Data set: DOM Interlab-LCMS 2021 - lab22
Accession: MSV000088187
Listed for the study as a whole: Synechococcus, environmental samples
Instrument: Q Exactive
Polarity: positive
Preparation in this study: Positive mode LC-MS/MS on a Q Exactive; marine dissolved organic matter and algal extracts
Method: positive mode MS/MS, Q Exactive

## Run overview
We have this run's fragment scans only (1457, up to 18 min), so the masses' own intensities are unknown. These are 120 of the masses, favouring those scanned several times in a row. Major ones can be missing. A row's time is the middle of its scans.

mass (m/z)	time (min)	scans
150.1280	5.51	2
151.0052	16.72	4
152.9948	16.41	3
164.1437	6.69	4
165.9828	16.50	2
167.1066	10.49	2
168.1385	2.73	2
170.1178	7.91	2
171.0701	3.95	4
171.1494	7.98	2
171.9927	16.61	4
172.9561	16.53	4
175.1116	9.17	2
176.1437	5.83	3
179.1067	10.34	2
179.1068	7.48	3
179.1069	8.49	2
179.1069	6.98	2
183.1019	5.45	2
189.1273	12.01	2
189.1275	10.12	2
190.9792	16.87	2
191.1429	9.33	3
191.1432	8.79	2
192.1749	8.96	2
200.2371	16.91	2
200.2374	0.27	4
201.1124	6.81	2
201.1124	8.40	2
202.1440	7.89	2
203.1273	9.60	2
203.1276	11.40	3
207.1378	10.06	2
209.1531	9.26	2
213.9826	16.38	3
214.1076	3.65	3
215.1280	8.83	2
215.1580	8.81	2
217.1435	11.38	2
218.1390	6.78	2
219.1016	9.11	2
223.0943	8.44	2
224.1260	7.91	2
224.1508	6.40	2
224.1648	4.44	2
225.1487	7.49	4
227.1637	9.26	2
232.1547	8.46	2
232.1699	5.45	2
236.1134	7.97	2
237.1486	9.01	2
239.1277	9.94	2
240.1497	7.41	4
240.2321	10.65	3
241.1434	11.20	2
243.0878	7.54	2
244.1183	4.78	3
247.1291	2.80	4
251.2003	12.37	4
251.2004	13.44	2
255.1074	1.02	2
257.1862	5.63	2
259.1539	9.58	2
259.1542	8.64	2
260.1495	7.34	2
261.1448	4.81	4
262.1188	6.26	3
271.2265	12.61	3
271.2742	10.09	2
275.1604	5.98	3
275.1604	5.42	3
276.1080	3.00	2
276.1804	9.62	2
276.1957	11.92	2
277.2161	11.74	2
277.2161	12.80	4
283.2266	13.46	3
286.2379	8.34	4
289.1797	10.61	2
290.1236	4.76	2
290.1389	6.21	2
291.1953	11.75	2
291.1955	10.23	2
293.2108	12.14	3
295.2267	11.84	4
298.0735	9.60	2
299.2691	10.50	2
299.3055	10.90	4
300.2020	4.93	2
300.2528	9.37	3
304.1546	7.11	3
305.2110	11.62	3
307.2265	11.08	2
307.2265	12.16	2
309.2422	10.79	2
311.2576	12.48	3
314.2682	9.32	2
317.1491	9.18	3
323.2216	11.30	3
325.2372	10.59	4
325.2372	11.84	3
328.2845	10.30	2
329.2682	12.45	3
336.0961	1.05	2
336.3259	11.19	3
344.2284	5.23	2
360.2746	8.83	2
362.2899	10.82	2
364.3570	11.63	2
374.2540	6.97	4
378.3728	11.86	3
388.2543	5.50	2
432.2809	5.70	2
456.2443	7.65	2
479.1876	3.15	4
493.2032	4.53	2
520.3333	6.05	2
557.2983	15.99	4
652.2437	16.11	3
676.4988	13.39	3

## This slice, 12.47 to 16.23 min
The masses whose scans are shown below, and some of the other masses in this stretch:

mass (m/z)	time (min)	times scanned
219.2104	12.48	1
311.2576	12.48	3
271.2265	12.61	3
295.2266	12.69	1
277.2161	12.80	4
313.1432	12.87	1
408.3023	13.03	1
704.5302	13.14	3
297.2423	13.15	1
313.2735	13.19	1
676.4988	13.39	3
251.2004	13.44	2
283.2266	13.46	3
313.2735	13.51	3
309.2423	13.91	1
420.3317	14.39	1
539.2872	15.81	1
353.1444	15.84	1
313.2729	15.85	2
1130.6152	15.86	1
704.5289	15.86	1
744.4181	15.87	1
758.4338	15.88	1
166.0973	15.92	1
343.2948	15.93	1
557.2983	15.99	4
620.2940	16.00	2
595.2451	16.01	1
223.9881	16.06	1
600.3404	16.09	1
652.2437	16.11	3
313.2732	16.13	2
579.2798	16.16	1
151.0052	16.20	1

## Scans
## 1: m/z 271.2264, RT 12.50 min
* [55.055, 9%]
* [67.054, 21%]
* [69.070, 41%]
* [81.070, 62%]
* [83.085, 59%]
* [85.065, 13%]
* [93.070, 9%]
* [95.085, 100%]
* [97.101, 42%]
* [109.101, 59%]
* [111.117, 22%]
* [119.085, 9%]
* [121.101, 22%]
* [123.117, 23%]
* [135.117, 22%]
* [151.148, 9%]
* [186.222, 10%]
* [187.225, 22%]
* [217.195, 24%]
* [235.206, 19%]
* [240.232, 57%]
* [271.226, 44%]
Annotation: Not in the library, but it fragments like 8-hydroxy-8-(3-octyloxiran-2-yl)octanoic acid (CCCCCCCCC1OC1C(O)CCCCCCC(=O)O) offset by -44.0262 = -C2H4O. 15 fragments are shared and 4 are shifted. So [M+H]+ of C16H30O3. The scaffold is a hypothesis.

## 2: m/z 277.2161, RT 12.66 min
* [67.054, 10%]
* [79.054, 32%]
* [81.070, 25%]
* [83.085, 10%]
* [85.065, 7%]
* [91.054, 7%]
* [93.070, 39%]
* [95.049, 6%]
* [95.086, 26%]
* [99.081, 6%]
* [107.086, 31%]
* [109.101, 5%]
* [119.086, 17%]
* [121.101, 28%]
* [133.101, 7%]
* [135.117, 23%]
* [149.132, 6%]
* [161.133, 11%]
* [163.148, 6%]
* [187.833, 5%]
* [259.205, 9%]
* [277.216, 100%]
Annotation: Ion formula C18H29O2+; adduct and structure open.

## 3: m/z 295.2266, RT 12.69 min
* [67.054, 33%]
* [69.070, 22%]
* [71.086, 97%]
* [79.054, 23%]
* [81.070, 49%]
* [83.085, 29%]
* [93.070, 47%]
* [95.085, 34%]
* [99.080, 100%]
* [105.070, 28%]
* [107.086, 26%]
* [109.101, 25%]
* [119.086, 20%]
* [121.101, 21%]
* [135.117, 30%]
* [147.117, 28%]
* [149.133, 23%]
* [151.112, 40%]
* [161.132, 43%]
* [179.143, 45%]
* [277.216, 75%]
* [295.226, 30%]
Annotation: Mass differences fit H2O to 277.216. Tentatively the lipid FA 18:3;O (C18H30O3, [M+H]+).

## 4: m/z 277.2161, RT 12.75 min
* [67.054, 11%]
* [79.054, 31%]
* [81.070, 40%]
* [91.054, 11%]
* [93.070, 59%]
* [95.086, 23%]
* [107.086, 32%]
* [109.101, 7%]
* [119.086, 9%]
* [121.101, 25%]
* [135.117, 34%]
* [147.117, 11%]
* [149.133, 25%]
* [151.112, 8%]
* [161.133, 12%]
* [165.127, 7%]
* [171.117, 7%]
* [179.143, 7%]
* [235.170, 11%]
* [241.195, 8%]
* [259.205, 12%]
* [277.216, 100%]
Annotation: Ion formula C18H29O2+; adduct and structure open.

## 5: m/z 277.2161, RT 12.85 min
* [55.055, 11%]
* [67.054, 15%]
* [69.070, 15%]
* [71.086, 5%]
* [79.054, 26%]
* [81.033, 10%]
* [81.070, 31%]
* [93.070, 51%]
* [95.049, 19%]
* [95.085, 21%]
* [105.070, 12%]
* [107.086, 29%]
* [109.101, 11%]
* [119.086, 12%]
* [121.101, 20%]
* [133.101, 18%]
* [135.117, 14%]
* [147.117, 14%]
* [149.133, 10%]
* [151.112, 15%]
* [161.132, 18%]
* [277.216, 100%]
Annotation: Ion formula C18H29O2+; adduct and structure open.

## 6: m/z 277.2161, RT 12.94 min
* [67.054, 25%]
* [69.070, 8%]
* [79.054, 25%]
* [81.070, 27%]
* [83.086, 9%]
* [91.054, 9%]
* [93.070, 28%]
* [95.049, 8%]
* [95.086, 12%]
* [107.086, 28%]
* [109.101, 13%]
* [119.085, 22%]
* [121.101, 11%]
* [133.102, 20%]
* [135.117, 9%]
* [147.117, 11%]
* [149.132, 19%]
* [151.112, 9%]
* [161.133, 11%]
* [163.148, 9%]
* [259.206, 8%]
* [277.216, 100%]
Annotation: Ion formula C18H29O2+; adduct and structure open.

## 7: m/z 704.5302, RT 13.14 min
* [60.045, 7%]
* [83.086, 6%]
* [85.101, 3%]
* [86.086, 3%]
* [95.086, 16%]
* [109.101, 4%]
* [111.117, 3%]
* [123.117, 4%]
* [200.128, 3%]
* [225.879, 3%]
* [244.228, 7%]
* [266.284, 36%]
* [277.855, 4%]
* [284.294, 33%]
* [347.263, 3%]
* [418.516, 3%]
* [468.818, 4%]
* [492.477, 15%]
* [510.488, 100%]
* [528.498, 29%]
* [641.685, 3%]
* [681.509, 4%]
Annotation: Mass differences fit C6H8O6 to 528.498. Tentatively Alpha-Galactouronosylceramide II, CCCCCCCCCCCCCCCC(O)C(COC1OC(C(=O)O)C(O)C(O)C1O)NC(=O)C(O)CCCCCCCCCCCC or a related isomer (C38H73NO10, [M+H]+). Class: Sphingolipids.

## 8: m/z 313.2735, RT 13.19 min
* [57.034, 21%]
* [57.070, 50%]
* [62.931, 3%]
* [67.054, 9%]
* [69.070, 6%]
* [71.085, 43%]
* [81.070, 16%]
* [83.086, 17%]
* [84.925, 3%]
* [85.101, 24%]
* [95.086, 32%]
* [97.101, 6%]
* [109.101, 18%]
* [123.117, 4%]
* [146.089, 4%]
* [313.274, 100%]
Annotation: Ion formula C19H37O3+; adduct and structure open. Class: Glycerolipids.

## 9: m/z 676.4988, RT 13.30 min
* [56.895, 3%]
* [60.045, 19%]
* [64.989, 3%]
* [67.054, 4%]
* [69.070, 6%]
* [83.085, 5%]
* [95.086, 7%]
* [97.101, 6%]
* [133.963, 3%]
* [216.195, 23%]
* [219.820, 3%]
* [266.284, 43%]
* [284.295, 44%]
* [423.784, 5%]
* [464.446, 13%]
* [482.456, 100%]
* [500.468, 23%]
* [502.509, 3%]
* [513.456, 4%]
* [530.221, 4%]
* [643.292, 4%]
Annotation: Ion C36H70NO10+, likely [M+H]+ of C36H69NO10; structure open.
Chance of each structure for C36H69NO10 [M+H]+:
CCCCCCCCCCCCCCCC(O)C(COC1OC(C(=O)O)C(O)C(O)C1O)NC(=O)C(O)CCCCCCCCCC (in silico), p=19%
something else, p=81%

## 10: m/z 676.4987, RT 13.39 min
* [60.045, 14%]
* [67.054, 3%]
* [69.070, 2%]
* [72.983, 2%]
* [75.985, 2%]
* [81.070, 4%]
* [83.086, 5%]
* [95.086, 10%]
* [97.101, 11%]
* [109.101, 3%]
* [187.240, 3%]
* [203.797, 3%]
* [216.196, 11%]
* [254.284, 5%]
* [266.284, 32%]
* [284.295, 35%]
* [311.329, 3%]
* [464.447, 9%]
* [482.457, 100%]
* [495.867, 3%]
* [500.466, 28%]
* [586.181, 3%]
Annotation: Ion C36H70NO10+, likely [M+H]+ of C36H69NO10; structure open.
Chance of each structure for C36H69NO10 [M+H]+:
CCCCCCCCCCCCCCCC(O)C(COC1OC(C(=O)O)C(O)C(O)C1O)NC(=O)C(O)CCCCCCCCCC (in silico), p=19%
something else, p=81%

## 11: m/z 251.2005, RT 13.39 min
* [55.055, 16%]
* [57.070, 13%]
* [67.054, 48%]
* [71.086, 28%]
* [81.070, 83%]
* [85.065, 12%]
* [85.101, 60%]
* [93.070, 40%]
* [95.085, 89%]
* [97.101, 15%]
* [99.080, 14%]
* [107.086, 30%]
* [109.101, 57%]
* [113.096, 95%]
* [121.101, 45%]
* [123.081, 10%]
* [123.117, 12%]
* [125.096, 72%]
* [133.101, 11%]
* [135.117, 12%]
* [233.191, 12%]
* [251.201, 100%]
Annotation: Ion formula C16H27O2+; adduct and structure open.

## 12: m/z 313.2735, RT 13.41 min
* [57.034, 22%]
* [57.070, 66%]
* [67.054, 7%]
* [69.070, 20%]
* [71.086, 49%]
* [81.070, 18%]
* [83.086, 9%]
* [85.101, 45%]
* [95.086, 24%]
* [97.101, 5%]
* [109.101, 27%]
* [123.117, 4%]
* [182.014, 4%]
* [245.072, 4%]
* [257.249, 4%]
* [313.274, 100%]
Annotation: Ion formula C19H37O3+; adduct and structure open. Class: Glycerolipids.

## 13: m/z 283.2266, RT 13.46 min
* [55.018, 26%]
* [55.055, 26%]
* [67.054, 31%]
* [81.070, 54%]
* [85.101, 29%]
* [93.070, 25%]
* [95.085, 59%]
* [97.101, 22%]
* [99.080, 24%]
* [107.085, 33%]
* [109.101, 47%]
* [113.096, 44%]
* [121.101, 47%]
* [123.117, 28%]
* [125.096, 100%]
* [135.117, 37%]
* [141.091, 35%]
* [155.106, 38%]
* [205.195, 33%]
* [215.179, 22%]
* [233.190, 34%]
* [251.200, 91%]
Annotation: Mass differences fit CH4O to 251.200. Tentatively the lipid FA 16:2;O methyl ester (C17H30O3, [M+H]+).

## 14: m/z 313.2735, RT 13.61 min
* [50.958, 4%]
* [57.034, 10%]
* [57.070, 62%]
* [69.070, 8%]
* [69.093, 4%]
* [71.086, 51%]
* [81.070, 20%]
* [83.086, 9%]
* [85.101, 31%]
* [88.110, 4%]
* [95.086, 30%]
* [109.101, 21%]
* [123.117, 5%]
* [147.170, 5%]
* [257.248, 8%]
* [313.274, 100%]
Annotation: Ion formula C19H37O3+; adduct and structure open. Class: Glycerolipids.

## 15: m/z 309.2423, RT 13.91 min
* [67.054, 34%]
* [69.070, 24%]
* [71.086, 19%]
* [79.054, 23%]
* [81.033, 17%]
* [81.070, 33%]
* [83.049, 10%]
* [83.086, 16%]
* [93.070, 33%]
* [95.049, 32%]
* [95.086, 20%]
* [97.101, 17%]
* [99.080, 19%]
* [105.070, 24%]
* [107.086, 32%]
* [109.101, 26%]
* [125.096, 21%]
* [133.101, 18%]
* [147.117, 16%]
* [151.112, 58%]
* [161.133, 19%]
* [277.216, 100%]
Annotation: Mass differences fit CH4O to 277.216. Probably FA 18:3;O methyl ester, C19H32O3, as [M+H]+.

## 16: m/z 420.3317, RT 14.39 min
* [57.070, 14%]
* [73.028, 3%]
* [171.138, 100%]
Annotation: [M+NH4]+ of C22H42O6, probably Triethylene glycol bis(2-ethylhexanoate), CCCCC(CC)C(=O)OCCOCCOCCOC(=O)C(CC)CCCC.
Chance of each structure for C22H42O6 [M+NH4]+:
Triethylene glycol bis(2-ethylhexanoate), CCCCC(CC)C(=O)OCCOCCOCCOC(=O)C(CC)CCCC, p=86%
something else, p=14%

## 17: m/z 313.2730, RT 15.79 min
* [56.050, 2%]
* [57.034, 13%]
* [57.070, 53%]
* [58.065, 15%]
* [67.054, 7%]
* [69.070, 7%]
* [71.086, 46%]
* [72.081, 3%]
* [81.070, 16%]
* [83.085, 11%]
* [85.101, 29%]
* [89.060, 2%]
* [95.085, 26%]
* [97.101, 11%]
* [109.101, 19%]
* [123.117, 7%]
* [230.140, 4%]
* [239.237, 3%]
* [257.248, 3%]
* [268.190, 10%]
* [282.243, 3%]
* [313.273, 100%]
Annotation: Lipid MG 16:0 (C19H38O4, [M+H-H2O]+); chains and positions are not fixed.

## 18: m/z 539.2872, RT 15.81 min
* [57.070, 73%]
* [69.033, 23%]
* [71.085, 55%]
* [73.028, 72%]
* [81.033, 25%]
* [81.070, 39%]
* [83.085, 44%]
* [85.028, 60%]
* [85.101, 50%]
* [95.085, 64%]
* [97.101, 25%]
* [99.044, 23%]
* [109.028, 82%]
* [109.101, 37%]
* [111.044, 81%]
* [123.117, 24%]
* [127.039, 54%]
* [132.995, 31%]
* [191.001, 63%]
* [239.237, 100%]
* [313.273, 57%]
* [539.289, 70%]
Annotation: Best ion formula, uncertain: C25H47O10S+. Another ion of the same compound would help confirm this.

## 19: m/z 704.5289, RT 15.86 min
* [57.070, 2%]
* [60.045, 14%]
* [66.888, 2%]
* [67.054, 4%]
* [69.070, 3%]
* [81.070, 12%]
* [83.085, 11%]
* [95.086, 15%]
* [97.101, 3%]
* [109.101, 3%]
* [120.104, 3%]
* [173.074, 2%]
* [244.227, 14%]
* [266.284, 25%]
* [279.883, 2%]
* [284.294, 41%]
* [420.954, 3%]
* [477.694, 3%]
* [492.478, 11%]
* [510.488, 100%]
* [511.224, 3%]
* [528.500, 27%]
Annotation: Tentatively Alpha-Galactouronosylceramide II, CCCCCCCCCCCCCCCC(O)C(COC1OC(C(=O)O)C(O)C(O)C1O)NC(=O)C(O)CCCCCCCCCCCC or a related isomer (C38H73NO10, [M+H]+). Class: Sphingolipids.

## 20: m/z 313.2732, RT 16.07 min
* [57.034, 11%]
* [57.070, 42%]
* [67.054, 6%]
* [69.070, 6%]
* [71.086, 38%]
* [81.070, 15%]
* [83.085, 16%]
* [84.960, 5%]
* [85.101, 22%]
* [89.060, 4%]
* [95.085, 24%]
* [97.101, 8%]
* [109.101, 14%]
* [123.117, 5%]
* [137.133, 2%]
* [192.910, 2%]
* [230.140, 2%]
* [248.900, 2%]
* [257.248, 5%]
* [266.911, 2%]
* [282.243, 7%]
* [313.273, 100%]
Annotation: Ion formula C19H37O3+; adduct and structure open. Class: Glycerolipids.

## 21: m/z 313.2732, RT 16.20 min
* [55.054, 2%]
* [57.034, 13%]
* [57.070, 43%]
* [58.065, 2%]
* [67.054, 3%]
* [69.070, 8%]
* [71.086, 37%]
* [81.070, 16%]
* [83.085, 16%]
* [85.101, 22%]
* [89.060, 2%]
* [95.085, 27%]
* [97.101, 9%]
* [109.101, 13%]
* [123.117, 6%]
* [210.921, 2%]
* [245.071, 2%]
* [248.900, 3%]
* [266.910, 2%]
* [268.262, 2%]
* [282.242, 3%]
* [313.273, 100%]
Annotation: Ion formula C19H37O3+; adduct and structure open. Class: Glycerolipids.

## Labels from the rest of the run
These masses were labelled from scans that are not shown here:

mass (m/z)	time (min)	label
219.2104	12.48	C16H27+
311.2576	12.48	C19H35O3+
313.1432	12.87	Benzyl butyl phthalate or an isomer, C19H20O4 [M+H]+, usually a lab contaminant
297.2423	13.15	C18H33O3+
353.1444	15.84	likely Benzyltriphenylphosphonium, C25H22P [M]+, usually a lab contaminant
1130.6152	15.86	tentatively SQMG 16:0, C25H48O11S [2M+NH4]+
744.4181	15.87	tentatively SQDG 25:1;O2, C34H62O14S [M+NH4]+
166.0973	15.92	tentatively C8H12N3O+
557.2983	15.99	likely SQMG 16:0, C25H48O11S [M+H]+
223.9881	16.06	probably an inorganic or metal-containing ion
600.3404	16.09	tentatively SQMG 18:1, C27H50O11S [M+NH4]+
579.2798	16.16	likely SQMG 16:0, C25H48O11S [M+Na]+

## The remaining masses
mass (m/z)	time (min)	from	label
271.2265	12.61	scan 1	probably C16H30O3 [M+H]+
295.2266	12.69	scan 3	tentatively FA 18:3;O, C18H30O3 [M+H]+
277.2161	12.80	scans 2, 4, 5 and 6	C18H29O2+
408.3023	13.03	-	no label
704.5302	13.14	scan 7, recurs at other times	tentatively Alpha-Galactouronosylceramide II or an isomer, C38H73NO10 [M+H]+ (perhaps background, or a peak's tail)
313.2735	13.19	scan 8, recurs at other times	C19H37O3+ (perhaps background, or a peak's tail)
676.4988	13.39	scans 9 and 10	probably C36H69NO10 [M+H]+
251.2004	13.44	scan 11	C16H27O2+
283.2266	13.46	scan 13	tentatively FA 16:2;O methyl ester, C17H30O3 [M+H]+
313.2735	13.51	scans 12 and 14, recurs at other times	C19H37O3+ (perhaps background, or a peak's tail)
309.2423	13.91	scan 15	likely FA 18:3;O methyl ester, C19H32O3 [M+H]+
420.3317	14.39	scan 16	likely Triethylene glycol bis(2-ethylhexanoate), C22H42O6 [M+NH4]+, usually a lab contaminant
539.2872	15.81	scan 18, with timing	probably [M+H-H2O]+ of the molecule that gives 1130.6152 (tentatively SQMG 16:0)
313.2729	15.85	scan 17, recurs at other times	MG 16:0, C19H38O4 [M+H-H2O]+ (perhaps background, or a peak's tail)
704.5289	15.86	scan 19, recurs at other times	tentatively Alpha-Galactouronosylceramide II or an isomer, C38H73NO10 [M+H]+ (perhaps background, or a peak's tail)
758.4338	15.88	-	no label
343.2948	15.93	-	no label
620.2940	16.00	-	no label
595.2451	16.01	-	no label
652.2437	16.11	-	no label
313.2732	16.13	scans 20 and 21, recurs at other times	C19H37O3+ (perhaps background, or a peak's tail)
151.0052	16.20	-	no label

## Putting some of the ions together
- At 15.86 min, 2 masses probably come from one molecule, tentatively SQMG 16:0 (C25H48O11S): 1130.6152 [2M+NH4]+ and 539.2872 [M+H-H2O]+.